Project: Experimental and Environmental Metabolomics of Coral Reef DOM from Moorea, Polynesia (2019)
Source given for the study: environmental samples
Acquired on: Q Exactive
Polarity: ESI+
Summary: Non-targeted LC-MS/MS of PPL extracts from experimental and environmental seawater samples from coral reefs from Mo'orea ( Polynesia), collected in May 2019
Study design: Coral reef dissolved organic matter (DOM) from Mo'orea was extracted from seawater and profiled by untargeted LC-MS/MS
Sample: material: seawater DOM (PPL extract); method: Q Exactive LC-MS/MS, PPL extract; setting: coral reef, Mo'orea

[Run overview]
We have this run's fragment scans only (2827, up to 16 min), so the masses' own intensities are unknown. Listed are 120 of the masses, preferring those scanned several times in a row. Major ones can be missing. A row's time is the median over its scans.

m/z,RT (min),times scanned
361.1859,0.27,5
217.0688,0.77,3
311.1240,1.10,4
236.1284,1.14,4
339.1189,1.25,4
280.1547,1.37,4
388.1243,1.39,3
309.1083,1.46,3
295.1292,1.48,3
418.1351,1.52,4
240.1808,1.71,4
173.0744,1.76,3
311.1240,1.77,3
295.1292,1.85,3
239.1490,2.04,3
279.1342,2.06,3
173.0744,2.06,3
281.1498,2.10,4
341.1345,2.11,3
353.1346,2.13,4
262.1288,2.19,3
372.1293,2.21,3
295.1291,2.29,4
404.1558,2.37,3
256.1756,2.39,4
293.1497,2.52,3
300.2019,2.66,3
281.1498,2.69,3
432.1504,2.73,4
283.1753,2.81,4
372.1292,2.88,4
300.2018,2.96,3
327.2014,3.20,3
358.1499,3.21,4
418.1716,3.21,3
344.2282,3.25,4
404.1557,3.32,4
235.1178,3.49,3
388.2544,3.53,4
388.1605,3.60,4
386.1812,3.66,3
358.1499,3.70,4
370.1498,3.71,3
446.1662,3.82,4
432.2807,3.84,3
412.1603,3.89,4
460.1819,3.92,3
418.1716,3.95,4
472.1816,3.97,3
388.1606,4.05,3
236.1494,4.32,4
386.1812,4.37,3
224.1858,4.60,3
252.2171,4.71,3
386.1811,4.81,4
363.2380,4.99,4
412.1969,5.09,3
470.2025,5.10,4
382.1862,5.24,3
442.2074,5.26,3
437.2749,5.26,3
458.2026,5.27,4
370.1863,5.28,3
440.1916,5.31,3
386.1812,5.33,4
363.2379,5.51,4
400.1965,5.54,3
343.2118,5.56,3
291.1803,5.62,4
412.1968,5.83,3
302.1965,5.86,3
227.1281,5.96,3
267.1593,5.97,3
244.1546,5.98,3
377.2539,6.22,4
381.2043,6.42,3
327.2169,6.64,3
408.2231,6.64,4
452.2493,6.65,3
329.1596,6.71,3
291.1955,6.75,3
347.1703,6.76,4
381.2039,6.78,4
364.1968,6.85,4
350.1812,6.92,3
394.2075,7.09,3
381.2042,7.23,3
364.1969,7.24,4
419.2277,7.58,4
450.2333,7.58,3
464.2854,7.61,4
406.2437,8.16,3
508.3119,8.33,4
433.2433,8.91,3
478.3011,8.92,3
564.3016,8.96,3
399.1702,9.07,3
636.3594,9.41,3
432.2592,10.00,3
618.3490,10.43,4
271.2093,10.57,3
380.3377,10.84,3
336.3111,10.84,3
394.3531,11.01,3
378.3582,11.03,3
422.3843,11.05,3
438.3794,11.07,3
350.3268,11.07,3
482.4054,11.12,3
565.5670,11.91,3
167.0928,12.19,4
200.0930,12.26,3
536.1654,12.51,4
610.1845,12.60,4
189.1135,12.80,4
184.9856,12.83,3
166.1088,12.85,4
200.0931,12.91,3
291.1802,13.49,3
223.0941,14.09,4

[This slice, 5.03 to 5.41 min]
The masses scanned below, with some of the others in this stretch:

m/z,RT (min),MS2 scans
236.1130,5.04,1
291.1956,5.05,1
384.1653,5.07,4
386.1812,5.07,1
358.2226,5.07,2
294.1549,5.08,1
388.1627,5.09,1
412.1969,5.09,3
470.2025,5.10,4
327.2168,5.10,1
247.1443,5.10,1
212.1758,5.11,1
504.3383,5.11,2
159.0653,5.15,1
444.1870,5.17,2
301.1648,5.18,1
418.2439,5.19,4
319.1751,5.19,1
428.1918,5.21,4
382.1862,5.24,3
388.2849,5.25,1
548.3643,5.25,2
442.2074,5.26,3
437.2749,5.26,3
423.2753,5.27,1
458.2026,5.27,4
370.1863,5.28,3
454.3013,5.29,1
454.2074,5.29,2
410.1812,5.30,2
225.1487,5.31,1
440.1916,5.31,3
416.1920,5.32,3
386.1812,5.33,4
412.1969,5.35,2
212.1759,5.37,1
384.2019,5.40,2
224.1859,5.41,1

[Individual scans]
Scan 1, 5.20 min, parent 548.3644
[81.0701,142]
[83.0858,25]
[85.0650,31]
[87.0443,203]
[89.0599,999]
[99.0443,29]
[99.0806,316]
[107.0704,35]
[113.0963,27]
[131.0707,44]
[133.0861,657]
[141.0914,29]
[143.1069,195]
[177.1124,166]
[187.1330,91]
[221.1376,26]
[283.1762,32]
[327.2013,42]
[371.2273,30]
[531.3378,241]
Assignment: Likely formula C24H50O12 ([M+NH4]+, ion C24H54NO12+). Confidence 0.99. Likely class: Organooxygen compounds.
Fragment ions:
  m/z 81.0701 C6H9+
  m/z 87.0443 C4H7O2+
  m/z 89.0599 C4H9O2+
  m/z 99.0806 C6H11O+
  m/z 131.0707 C6H11O3+
  m/z 133.0861 C6H13O3+
  m/z 143.1069 C8H15O2+
  m/z 177.1124 C8H17O4+
  m/z 187.1330 C10H19O3+
  m/z 327.2013 C14H31O8+
  m/z 531.3378 C24H51O12+

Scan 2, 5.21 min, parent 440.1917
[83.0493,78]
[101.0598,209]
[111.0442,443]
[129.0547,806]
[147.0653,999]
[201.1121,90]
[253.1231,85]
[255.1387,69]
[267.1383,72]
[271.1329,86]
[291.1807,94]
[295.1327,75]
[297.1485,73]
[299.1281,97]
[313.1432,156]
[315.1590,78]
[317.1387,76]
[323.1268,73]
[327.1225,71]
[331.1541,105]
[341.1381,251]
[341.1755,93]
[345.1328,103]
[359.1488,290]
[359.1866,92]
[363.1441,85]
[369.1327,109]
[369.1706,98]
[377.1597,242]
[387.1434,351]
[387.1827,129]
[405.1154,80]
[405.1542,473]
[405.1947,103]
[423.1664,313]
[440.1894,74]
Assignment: Likely formula C21H26O9 ([M+NH4]+, ion C21H30NO9+). Confidence 0.96.
Fragment ions:
  m/z 83.0493 C5H7O+
  m/z 101.0598 C5H9O2+
  m/z 111.0442 C6H7O2+
  m/z 147.0653 C6H11O4+
  m/z 201.1121 C10H17O4+
  m/z 255.1387 C17H19O2+
  m/z 267.1383 C18H19O2+
  m/z 271.1329 C17H19O3+
  m/z 295.1327 C19H19O3+
  m/z 297.1485 C19H21O3+
  m/z 299.1281 C18H19O4+
  m/z 313.1432 C19H21O4+
  m/z 315.1590 C19H23O4+
  m/z 317.1387 C18H21O5+
  m/z 327.1225 C19H19O5+
  m/z 331.1541 C19H23O5+
  m/z 341.1381 C20H21O5+
  m/z 345.1328 C19H21O6+
  m/z 359.1488 C20H23O6+
  m/z 363.1441 C19H23O7+
  m/z 369.1327 C21H21O6+
  m/z 377.1597 C20H25O7+
  m/z 387.1434 C21H23O7+
  m/z 405.1542 C21H25O8+
  m/z 423.1664 C21H27O9+
  m/z 440.1894 precursor

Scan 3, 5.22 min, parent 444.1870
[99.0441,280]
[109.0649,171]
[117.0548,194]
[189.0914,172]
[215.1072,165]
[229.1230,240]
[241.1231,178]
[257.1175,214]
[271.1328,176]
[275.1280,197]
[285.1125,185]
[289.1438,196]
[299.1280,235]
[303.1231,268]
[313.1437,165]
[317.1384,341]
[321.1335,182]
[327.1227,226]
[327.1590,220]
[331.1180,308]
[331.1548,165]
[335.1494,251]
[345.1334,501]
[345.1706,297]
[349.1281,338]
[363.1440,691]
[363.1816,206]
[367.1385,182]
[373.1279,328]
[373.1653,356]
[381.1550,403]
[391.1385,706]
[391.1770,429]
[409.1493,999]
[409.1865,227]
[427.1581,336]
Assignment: Likely formula C20H26O10 ([M+NH4]+, ion C20H30NO10+). Confidence 0.95.
Fragment ions:
  m/z 99.0441 C5H7O2+
  m/z 109.0649 C7H9O+
  m/z 117.0548 C5H9O3+
  m/z 189.0914 C12H13O2+
  m/z 215.1072 C14H15O2+
  m/z 229.1230 C15H17O2+
  m/z 241.1231 C16H17O2+
  m/z 271.1328 C17H19O3+
  m/z 275.1280 C16H19O4+
  m/z 285.1125 C17H17O4+
  m/z 289.1438 C17H21O4+
  m/z 299.1280 C18H19O4+
  m/z 303.1231 C17H19O5+
  m/z 313.1437 C19H21O4+
  m/z 317.1384 C18H21O5+
  m/z 321.1335 C17H21O6+
  m/z 327.1227 C19H19O5+
  m/z 331.1180 C18H19O6+
  m/z 331.1548 C19H23O5+
  m/z 335.1494 C18H23O6+
  m/z 345.1334 C19H21O6+
  m/z 349.1281 C18H21O7+
  m/z 363.1440 C19H23O7+
  m/z 367.1385 C18H23O8+
  m/z 373.1279 C20H21O7+
  m/z 381.1550 C19H25O8+
  m/z 391.1385 C20H23O8+
  m/z 409.1493 C20H25O9+

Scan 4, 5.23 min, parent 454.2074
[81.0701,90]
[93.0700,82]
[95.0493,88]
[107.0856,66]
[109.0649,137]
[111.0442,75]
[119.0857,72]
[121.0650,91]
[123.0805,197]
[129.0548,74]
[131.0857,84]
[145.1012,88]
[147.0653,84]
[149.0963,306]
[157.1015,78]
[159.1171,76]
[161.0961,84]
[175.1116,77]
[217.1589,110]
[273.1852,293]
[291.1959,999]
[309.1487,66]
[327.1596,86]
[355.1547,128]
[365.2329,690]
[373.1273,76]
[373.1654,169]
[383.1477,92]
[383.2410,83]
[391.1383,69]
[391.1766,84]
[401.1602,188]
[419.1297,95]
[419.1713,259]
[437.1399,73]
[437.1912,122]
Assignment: Likely formula C22H28O9 ([M+NH4]+, ion C22H32NO9+). Confidence 0.99.
Fragment ions:
  m/z 81.0701 C6H9+
  m/z 93.0700 C7H9+
  m/z 95.0493 C6H7O+
  m/z 107.0856 C8H11+
  m/z 109.0649 C7H9O+
  m/z 111.0442 C6H7O2+
  m/z 119.0857 C9H11+
  m/z 121.0650 C8H9O+
  m/z 123.0805 C8H11O+
  m/z 131.0857 C10H11+
  m/z 145.1012 C11H13+
  m/z 147.0653 C6H11O4+
  m/z 149.0963 C10H13O+
  m/z 157.1015 C12H13+
  m/z 159.1171 C12H15+
  m/z 161.0961 C11H13O+
  m/z 175.1116 C12H15O+
  m/z 217.1589 C15H21O+
  m/z 273.1852 C18H25O2+
  m/z 291.1959 C18H27O3+
  m/z 309.1487 C20H21O3+
  m/z 327.1596 C20H23O4+
  m/z 355.1547 C21H23O5+
  m/z 373.1273 C20H21O7+
  m/z 373.1654 C21H25O6+
  m/z 391.1383 C20H23O8+
  m/z 391.1766 C21H27O7+
  m/z 401.1602 C22H25O7+
  m/z 419.1713 C22H27O8+

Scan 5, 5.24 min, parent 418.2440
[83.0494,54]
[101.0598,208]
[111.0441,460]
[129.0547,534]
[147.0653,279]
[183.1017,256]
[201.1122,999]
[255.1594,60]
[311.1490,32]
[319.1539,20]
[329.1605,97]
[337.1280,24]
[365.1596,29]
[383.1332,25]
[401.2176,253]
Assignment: Ion formula C20H36NO8+; adduct and structure open. Confidence 1.00.
Fragment ions:
  m/z 83.0494 C5H7O+
  m/z 101.0598 C5H9O2+
  m/z 111.0441 C6H7O2+
  m/z 147.0653 C6H11O4+
  m/z 183.1017 C10H15O3+
  m/z 201.1122 C10H17O4+
  m/z 255.1594 C14H23O4+
  m/z 329.1605 C16H25O7+
  m/z 401.2176 C20H33O8+

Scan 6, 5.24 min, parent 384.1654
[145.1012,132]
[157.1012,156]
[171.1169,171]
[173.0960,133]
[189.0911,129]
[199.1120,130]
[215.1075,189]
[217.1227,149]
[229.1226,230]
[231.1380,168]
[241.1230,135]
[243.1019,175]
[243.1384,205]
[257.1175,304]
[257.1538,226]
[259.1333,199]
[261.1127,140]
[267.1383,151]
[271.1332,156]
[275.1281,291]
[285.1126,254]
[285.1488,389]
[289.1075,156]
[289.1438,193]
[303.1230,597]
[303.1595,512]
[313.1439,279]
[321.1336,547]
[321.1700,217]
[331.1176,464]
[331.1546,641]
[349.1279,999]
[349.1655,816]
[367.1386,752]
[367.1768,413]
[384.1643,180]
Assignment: Likely formula C18H22O8 ([M+NH4]+, ion C18H26NO8+). Confidence 0.97.
Fragment ions:
  m/z 145.1012 C11H13+
  m/z 157.1012 C12H13+
  m/z 171.1169 C13H15+
  m/z 173.0960 C12H13O+
  m/z 189.0911 C12H13O2+
  m/z 199.1120 C14H15O+
  m/z 215.1075 C14H15O2+
  m/z 217.1227 C14H17O2+
  m/z 229.1226 C15H17O2+
  m/z 231.1380 C15H19O2+
  m/z 241.1230 C16H17O2+
  m/z 243.1019 C15H15O3+
  m/z 243.1384 C16H19O2+
  m/z 257.1175 C16H17O3+
  m/z 257.1538 C17H21O2+
  m/z 259.1333 C16H19O3+
  m/z 261.1127 C15H17O4+
  m/z 271.1332 C17H19O3+
  m/z 275.1281 C16H19O4+
  m/z 285.1126 C17H17O4+
  m/z 289.1075 C16H17O5+
  m/z 289.1438 C17H21O4+
  m/z 303.1230 C17H19O5+
  m/z 321.1336 C17H21O6+
  m/z 331.1176 C18H19O6+
  m/z 349.1279 C18H21O7+
  m/z 367.1386 C18H23O8+
  m/z 384.1643 precursor

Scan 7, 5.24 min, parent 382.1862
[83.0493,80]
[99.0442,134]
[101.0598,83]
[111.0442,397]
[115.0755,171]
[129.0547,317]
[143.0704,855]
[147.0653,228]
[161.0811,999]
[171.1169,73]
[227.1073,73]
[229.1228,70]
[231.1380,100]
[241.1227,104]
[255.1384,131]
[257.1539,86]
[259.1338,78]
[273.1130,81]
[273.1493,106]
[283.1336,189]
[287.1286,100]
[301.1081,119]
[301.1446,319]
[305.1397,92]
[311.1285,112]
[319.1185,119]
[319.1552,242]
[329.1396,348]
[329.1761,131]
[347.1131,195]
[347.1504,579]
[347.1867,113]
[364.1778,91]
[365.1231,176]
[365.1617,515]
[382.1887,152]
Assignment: Ion formula C19H28NO7+; adduct and structure open. Confidence 1.00.
Fragment ions:
  m/z 83.0493 C5H7O+
  m/z 99.0442 C5H7O2+
  m/z 101.0598 C5H9O2+
  m/z 111.0442 C6H7O2+
  m/z 115.0755 C6H11O2+
  m/z 143.0704 C7H11O3+
  m/z 147.0653 C6H11O4+
  m/z 161.0811 C7H13O4+
  m/z 171.1169 C13H15+
  m/z 229.1228 C15H17O2+
  m/z 231.1380 C15H19O2+
  m/z 241.1227 C16H17O2+
  m/z 255.1384 C17H19O2+
  m/z 257.1539 C17H21O2+
  m/z 259.1338 C16H19O3+
  m/z 273.1130 C16H17O4+
  m/z 273.1493 C17H21O3+
  m/z 283.1336 C18H19O3+
  m/z 287.1286 C17H19O4+
  m/z 301.1081 C17H17O5+
  m/z 301.1446 C18H21O4+
  m/z 311.1285 C19H19O4+
  m/z 319.1185 C17H19O6+
  m/z 319.1552 C18H23O5+
  m/z 329.1396 C19H21O5+
  m/z 347.1504 C19H23O6+
  m/z 382.1887 precursor

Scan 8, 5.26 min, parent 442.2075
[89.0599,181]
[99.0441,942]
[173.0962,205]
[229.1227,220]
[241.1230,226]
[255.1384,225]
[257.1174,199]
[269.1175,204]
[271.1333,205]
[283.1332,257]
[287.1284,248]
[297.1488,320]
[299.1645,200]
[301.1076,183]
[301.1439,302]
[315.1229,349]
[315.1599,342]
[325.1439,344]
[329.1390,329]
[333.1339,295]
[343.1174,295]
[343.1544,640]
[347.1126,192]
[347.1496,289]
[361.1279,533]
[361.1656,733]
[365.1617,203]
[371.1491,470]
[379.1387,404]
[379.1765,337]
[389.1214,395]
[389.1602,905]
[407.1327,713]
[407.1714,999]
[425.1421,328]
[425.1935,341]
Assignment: Likely formula C21H28O9 ([M+NH4]+, ion C21H32NO9+). Confidence 0.97.
Fragment ions:
  m/z 89.0599 C4H9O2+
  m/z 99.0441 C5H7O2+
  m/z 173.0962 C12H13O+
  m/z 229.1227 C15H17O2+
  m/z 241.1230 C16H17O2+
  m/z 283.1332 C18H19O3+
  m/z 297.1488 C19H21O3+
  m/z 299.1645 C19H23O3+
  m/z 301.1439 C18H21O4+
  m/z 315.1229 C18H19O5+
  m/z 315.1599 C19H23O4+
  m/z 325.1439 C20H21O4+
  m/z 329.1390 C19H21O5+
  m/z 333.1339 C18H21O6+
  m/z 343.1174 C19H19O6+
  m/z 343.1544 C20H23O5+
  m/z 347.1126 C18H19O7+
  m/z 347.1496 C19H23O6+
  m/z 361.1279 C19H21O7+
  m/z 361.1656 C20H25O6+
  m/z 371.1491 C21H23O6+
  m/z 379.1387 C19H23O8+
  m/z 379.1765 C20H27O7+
  m/z 389.1602 C21H25O7+
  m/z 407.1714 C21H27O8+

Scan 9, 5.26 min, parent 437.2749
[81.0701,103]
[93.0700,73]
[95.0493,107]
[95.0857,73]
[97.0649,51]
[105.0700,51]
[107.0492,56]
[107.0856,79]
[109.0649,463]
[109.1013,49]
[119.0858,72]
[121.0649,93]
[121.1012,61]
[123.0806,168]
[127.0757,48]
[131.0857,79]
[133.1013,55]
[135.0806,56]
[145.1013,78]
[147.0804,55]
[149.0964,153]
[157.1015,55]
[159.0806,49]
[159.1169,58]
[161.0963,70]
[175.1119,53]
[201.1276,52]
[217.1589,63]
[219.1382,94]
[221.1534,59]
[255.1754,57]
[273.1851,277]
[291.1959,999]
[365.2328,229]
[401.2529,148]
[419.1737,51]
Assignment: Likely formula C21H40O9 ([M+H]+, ion C21H41O9+). Confidence 0.98.
Fragment ions:
  m/z 81.0701 C6H9+
  m/z 93.0700 C7H9+
  m/z 95.0493 C6H7O+
  m/z 95.0857 C7H11+
  m/z 97.0649 C6H9O+
  m/z 105.0700 C8H9+
  m/z 107.0492 C7H7O+
  m/z 107.0856 C8H11+
  m/z 109.0649 C7H9O+
  m/z 109.1013 C8H13+
  m/z 119.0858 C9H11+
  m/z 121.0649 C8H9O+
  m/z 121.1012 C9H13+
  m/z 123.0806 C8H11O+
  m/z 127.0757 C7H11O2+
  m/z 131.0857 C10H11+
  m/z 133.1013 C10H13+
  m/z 135.0806 C9H11O+
  m/z 145.1013 C11H13+
  m/z 147.0804 C10H11O+
  m/z 149.0964 C10H13O+
  m/z 157.1015 C12H13+
  m/z 159.0806 C11H11O+
  m/z 159.1169 C12H15+
  m/z 161.0963 C11H13O+
  m/z 175.1119 C12H15O+
  m/z 201.1276 C14H17O+
  m/z 217.1589 C15H21O+
  m/z 219.1382 C14H19O2+
  m/z 221.1534 C14H21O2+
  m/z 273.1851 C18H25O2+
  m/z 291.1959 C18H27O3+
  m/z 365.2328 C21H33O5+
  m/z 401.2529 C21H37O7+

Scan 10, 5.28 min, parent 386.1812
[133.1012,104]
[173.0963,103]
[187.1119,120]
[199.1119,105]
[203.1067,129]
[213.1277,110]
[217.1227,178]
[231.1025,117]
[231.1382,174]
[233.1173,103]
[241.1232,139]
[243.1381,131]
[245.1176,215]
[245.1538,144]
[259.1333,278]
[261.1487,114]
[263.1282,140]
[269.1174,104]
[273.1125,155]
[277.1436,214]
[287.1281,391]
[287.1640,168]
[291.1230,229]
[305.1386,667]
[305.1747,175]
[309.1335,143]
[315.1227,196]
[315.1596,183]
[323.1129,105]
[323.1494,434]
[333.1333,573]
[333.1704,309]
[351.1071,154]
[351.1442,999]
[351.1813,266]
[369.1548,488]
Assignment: Likely formula C18H24O8 ([M+NH4]+, ion C18H28NO8+). Confidence 0.99.
Fragment ions:
  m/z 133.1012 C10H13+
  m/z 173.0963 C12H13O+
  m/z 187.1119 C13H15O+
  m/z 199.1119 C14H15O+
  m/z 203.1067 C13H15O2+
  m/z 213.1277 C15H17O+
  m/z 217.1227 C14H17O2+
  m/z 231.1382 C15H19O2+
  m/z 233.1173 C14H17O3+
  m/z 241.1232 C16H17O2+
  m/z 243.1381 C16H19O2+
  m/z 245.1176 C15H17O3+
  m/z 245.1538 C16H21O2+
  m/z 259.1333 C16H19O3+
  m/z 261.1487 C16H21O3+
  m/z 263.1282 C15H19O4+
  m/z 269.1174 C17H17O3+
  m/z 273.1125 C16H17O4+
  m/z 277.1436 C16H21O4+
  m/z 287.1281 C17H19O4+
  m/z 291.1230 C16H19O5+
  m/z 305.1386 C17H21O5+
  m/z 309.1335 C16H21O6+
  m/z 315.1227 C18H19O5+
  m/z 323.1129 C16H19O7+
  m/z 323.1494 C17H23O6+
  m/z 333.1333 C18H21O6+
  m/z 351.1442 C18H23O7+
  m/z 369.1548 C18H25O8+

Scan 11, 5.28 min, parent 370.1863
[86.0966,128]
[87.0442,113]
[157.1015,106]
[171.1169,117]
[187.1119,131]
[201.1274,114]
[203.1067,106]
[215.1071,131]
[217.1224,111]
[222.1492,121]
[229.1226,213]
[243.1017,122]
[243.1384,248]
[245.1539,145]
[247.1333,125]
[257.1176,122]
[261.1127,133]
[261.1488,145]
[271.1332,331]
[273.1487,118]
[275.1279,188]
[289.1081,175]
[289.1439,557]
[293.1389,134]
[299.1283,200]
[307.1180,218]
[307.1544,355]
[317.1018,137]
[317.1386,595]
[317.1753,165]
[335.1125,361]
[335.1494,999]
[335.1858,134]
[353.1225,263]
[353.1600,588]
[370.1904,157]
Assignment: Likely formula C18H24O7 ([M+NH4]+, ion C18H28NO7+). Confidence 0.98.
Fragment ions:
  m/z 87.0442 C4H7O2+
  m/z 157.1015 C12H13+
  m/z 171.1169 C13H15+
  m/z 187.1119 C13H15O+
  m/z 201.1274 C14H17O+
  m/z 203.1067 C13H15O2+
  m/z 217.1224 C14H17O2+
  m/z 222.1492 C13H20NO2+
  m/z 229.1226 C15H17O2+
  m/z 243.1017 C15H15O3+
  m/z 243.1384 C16H19O2+
  m/z 245.1539 C16H21O2+
  m/z 247.1333 C15H19O3+
  m/z 257.1176 C16H17O3+
  m/z 261.1127 C15H17O4+
  m/z 261.1488 C16H21O3+
  m/z 271.1332 C17H19O3+
  m/z 273.1487 C17H21O3+
  m/z 275.1279 C16H19O4+
  m/z 289.1081 C16H17O5+
  m/z 289.1439 C17H21O4+
  m/z 293.1389 C16H21O5+
  m/z 299.1283 C18H19O4+
  m/z 307.1180 C16H19O6+
  m/z 307.1544 C17H23O5+
  m/z 317.1386 C18H21O5+
  m/z 335.1494 C18H23O6+
  m/z 353.1600 C18H25O7+
  m/z 370.1904 precursor

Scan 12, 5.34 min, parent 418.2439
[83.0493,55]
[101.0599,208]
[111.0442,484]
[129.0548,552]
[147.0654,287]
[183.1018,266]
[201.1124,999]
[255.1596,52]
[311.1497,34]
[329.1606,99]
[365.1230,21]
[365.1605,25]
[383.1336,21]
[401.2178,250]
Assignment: Ion formula C20H36NO8+; adduct and structure open. Confidence 1.00.
Fragment ions:
  m/z 83.0493 C5H7O+
  m/z 101.0599 C5H9O2+
  m/z 111.0442 C6H7O2+
  m/z 147.0654 C6H11O4+
  m/z 183.1018 C10H15O3+
  m/z 201.1124 C10H17O4+
  m/z 255.1596 C14H23O4+
  m/z 329.1606 C16H25O7+
  m/z 401.2178 C20H33O8+

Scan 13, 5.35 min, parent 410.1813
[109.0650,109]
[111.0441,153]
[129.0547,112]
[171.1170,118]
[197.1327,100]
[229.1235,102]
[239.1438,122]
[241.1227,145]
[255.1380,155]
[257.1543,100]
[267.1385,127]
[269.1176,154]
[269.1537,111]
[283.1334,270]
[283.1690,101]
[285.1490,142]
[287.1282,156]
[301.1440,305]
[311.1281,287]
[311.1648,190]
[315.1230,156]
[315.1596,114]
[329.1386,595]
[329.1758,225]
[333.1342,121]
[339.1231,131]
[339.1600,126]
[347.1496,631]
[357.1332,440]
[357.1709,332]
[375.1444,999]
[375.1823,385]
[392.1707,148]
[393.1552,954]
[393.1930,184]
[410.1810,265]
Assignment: Ion formula C20H28NO8+; adduct and structure open. Confidence 1.00.
Fragment ions:
  m/z 109.0650 C7H9O+
  m/z 111.0441 C6H7O2+
  m/z 171.1170 C13H15+
  m/z 197.1327 C15H17+
  m/z 229.1235 C15H17O2+
  m/z 239.1438 C17H19O+
  m/z 241.1227 C16H17O2+
  m/z 255.1380 C17H19O2+
  m/z 257.1543 C17H21O2+
  m/z 267.1385 C18H19O2+
  m/z 269.1176 C17H17O3+
  m/z 269.1537 C18H21O2+
  m/z 283.1334 C18H19O3+
  m/z 283.1690 C19H23O2+
  m/z 285.1490 C18H21O3+
  m/z 287.1282 C17H19O4+
  m/z 301.1440 C18H21O4+
  m/z 311.1281 C19H19O4+
  m/z 315.1230 C18H19O5+
  m/z 315.1596 C19H23O4+
  m/z 329.1386 C19H21O5+
  m/z 333.1342 C18H21O6+
  m/z 339.1231 C20H19O5+
  m/z 347.1496 C19H23O6+
  m/z 357.1332 C20H21O6+
  m/z 375.1444 C20H23O7+
  m/z 392.1707 C20H26NO7+
  m/z 393.1552 C20H25O8+
  m/z 410.1810 precursor

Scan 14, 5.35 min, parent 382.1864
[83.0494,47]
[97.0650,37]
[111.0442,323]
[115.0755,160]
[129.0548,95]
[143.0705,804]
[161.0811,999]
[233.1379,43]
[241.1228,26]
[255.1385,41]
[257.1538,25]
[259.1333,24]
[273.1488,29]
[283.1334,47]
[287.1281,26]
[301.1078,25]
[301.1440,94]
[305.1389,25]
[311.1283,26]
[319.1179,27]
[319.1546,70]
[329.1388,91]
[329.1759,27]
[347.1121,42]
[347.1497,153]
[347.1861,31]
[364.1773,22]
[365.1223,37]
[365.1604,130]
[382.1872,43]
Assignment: Ion formula C19H28NO7+; adduct and structure open. Confidence 1.00.
Fragment ions:
  m/z 83.0494 C5H7O+
  m/z 111.0442 C6H7O2+
  m/z 115.0755 C6H11O2+
  m/z 143.0705 C7H11O3+
  m/z 161.0811 C7H13O4+
  m/z 233.1379 C11H21O5+
  m/z 255.1385 C17H19O2+
  m/z 283.1334 C18H19O3+
  m/z 301.1440 C18H21O4+
  m/z 319.1546 C18H23O5+
  m/z 329.1388 C19H21O5+
  m/z 347.1497 C19H23O6+
  m/z 365.1604 C19H25O7+
  m/z 382.1872 precursor

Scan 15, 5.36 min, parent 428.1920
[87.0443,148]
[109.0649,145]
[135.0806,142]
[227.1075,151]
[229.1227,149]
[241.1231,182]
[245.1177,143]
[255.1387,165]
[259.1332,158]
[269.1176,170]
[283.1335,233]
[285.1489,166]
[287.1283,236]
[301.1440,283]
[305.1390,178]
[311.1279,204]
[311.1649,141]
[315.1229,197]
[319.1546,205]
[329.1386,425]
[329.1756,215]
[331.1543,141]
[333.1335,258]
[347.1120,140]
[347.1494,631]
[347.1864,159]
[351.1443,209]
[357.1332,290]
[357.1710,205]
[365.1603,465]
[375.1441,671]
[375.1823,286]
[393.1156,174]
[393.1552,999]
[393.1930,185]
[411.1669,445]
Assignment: Likely formula C20H26O9 ([M+NH4]+, ion C20H30NO9+). Confidence 0.98.
Fragment ions:
  m/z 87.0443 C4H7O2+
  m/z 109.0649 C7H9O+
  m/z 135.0806 C9H11O+
  m/z 227.1075 C15H15O2+
  m/z 229.1227 C15H17O2+
  m/z 245.1177 C15H17O3+
  m/z 255.1387 C17H19O2+
  m/z 259.1332 C16H19O3+
  m/z 269.1176 C17H17O3+
  m/z 283.1335 C18H19O3+
  m/z 285.1489 C18H21O3+
  m/z 287.1283 C17H19O4+
  m/z 301.1440 C18H21O4+
  m/z 305.1390 C17H21O5+
  m/z 311.1279 C19H19O4+
  m/z 315.1229 C18H19O5+
  m/z 319.1546 C18H23O5+
  m/z 329.1386 C19H21O5+
  m/z 331.1543 C19H23O5+
  m/z 333.1335 C18H21O6+
  m/z 347.1120 C18H19O7+
  m/z 347.1494 C19H23O6+
  m/z 351.1443 C18H23O7+
  m/z 357.1332 C20H21O6+
  m/z 365.1603 C19H25O7+
  m/z 375.1441 C20H23O7+
  m/z 393.1552 C20H25O8+

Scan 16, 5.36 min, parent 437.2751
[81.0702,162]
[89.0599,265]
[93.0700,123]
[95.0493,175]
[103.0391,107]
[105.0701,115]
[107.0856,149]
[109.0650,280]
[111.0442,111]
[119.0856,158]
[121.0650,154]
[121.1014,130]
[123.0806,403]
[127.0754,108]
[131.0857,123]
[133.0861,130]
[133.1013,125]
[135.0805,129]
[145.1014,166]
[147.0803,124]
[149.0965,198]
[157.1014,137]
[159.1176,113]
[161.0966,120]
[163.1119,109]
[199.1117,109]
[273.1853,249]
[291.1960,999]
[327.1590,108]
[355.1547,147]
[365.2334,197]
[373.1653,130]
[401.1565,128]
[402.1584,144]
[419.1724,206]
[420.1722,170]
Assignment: Likely formula C21H40O9 ([M+H]+, ion C21H41O9+). Confidence 0.90.
Fragment ions:
  m/z 81.0702 C6H9+
  m/z 89.0599 C4H9O2+
  m/z 93.0700 C7H9+
  m/z 95.0493 C6H7O+
  m/z 103.0391 C4H7O3+
  m/z 105.0701 C8H9+
  m/z 107.0856 C8H11+
  m/z 109.0650 C7H9O+
  m/z 111.0442 C6H7O2+
  m/z 119.0856 C9H11+
  m/z 121.0650 C8H9O+
  m/z 121.1014 C9H13+
  m/z 123.0806 C8H11O+
  m/z 127.0754 C7H11O2+
  m/z 131.0857 C10H11+
  m/z 133.0861 C6H13O3+
  m/z 133.1013 C10H13+
  m/z 135.0805 C9H11O+
  m/z 145.1014 C11H13+
  m/z 147.0803 C10H11O+
  m/z 149.0965 C10H13O+
  m/z 157.1014 C12H13+
  m/z 159.1176 C12H15+
  m/z 161.0966 C11H13O+
  m/z 163.1119 C11H15O+
  m/z 199.1117 C14H15O+
  m/z 273.1853 C18H25O2+
  m/z 291.1960 C18H27O3+
  m/z 365.2334 C21H33O5+

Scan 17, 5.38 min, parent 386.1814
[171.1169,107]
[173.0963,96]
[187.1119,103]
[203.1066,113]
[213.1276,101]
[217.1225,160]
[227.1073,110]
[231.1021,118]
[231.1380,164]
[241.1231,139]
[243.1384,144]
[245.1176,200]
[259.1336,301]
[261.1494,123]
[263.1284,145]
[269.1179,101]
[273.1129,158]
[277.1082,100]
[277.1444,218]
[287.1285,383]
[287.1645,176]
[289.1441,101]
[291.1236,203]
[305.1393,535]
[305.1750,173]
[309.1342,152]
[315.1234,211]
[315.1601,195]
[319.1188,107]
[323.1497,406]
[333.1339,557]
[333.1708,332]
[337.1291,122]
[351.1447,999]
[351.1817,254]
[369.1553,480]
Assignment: Likely formula C18H24O8 ([M+NH4]+, ion C18H28NO8+). Confidence 0.98.
Fragment ions:
  m/z 171.1169 C13H15+
  m/z 173.0963 C12H13O+
  m/z 187.1119 C13H15O+
  m/z 203.1066 C13H15O2+
  m/z 213.1276 C15H17O+
  m/z 217.1225 C14H17O2+
  m/z 227.1073 C15H15O2+
  m/z 231.1380 C15H19O2+
  m/z 241.1231 C16H17O2+
  m/z 243.1384 C16H19O2+
  m/z 245.1176 C15H17O3+
  m/z 259.1336 C16H19O3+
  m/z 261.1494 C16H21O3+
  m/z 263.1284 C15H19O4+
  m/z 269.1179 C17H17O3+
  m/z 273.1129 C16H17O4+
  m/z 277.1082 C15H17O5+
  m/z 277.1444 C16H21O4+
  m/z 287.1285 C17H19O4+
  m/z 289.1441 C17H21O4+
  m/z 291.1236 C16H19O5+
  m/z 305.1393 C17H21O5+
  m/z 309.1342 C16H21O6+
  m/z 315.1234 C18H19O5+
  m/z 319.1188 C17H19O6+
  m/z 323.1497 C17H23O6+
  m/z 333.1339 C18H21O6+
  m/z 337.1291 C17H21O7+
  m/z 351.1447 C18H23O7+
  m/z 369.1553 C18H25O8+

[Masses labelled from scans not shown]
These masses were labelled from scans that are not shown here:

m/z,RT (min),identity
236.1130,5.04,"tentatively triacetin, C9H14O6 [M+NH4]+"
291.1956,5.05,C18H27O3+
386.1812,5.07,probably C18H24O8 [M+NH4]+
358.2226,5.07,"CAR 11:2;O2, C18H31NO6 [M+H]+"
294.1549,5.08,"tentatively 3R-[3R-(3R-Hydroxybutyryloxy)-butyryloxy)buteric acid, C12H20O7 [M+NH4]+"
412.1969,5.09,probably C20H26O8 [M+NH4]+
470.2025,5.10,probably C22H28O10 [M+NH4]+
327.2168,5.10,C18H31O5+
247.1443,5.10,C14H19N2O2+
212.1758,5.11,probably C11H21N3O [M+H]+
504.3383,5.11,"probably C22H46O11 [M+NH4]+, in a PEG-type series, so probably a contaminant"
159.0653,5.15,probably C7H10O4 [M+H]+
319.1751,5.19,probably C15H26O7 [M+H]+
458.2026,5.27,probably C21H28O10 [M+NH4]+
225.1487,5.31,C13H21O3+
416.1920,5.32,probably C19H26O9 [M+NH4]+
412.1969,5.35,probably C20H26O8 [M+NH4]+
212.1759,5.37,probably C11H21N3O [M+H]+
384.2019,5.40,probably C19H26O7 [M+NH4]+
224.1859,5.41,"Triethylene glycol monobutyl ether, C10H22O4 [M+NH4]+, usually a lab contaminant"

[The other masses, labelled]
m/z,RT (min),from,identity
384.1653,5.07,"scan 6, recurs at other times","probably C18H22O8 [M+NH4]+ (perhaps background, or a peak's tail)"
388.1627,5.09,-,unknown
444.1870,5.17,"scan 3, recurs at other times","probably C20H26O10 [M+NH4]+ (perhaps background, or a peak's tail)"
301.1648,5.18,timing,probably [M+H-H2O]+ of the molecule that gives 319.1751 (C15H26O7)
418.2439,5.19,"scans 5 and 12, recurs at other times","C20H36NO8+ (perhaps background, or a peak's tail)"
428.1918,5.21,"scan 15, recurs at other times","probably C20H26O9 [M+NH4]+ (perhaps background, or a peak's tail)"
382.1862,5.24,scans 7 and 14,C19H28NO7+
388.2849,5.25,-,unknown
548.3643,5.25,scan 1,"probably C24H50O12 [M+NH4]+, in a PEG-type series, so probably a contaminant"
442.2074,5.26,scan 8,probably C21H28O9 [M+NH4]+
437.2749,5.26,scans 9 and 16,probably C21H40O9 [M+H]+
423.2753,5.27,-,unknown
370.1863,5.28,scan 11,probably C18H24O7 [M+NH4]+
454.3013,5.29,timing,probably [M+NH4]+ of the molecule that gives 437.2749 (C21H40O9)
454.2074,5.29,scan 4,probably C22H28O9 [M+NH4]+
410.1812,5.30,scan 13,C20H28NO8+
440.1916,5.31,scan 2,probably C21H26O9 [M+NH4]+
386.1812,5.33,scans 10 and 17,probably C18H24O8 [M+NH4]+

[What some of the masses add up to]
- At 5.19 min, 2 masses probably come from one molecule, C15H26O7: 319.1751 [M+H]+ and 301.1648 [M+H-H2O]+.
- At 5.26 min, 2 masses probably come from one molecule, C21H40O9: 437.2749 [M+H]+ and 454.3013 [M+NH4]+.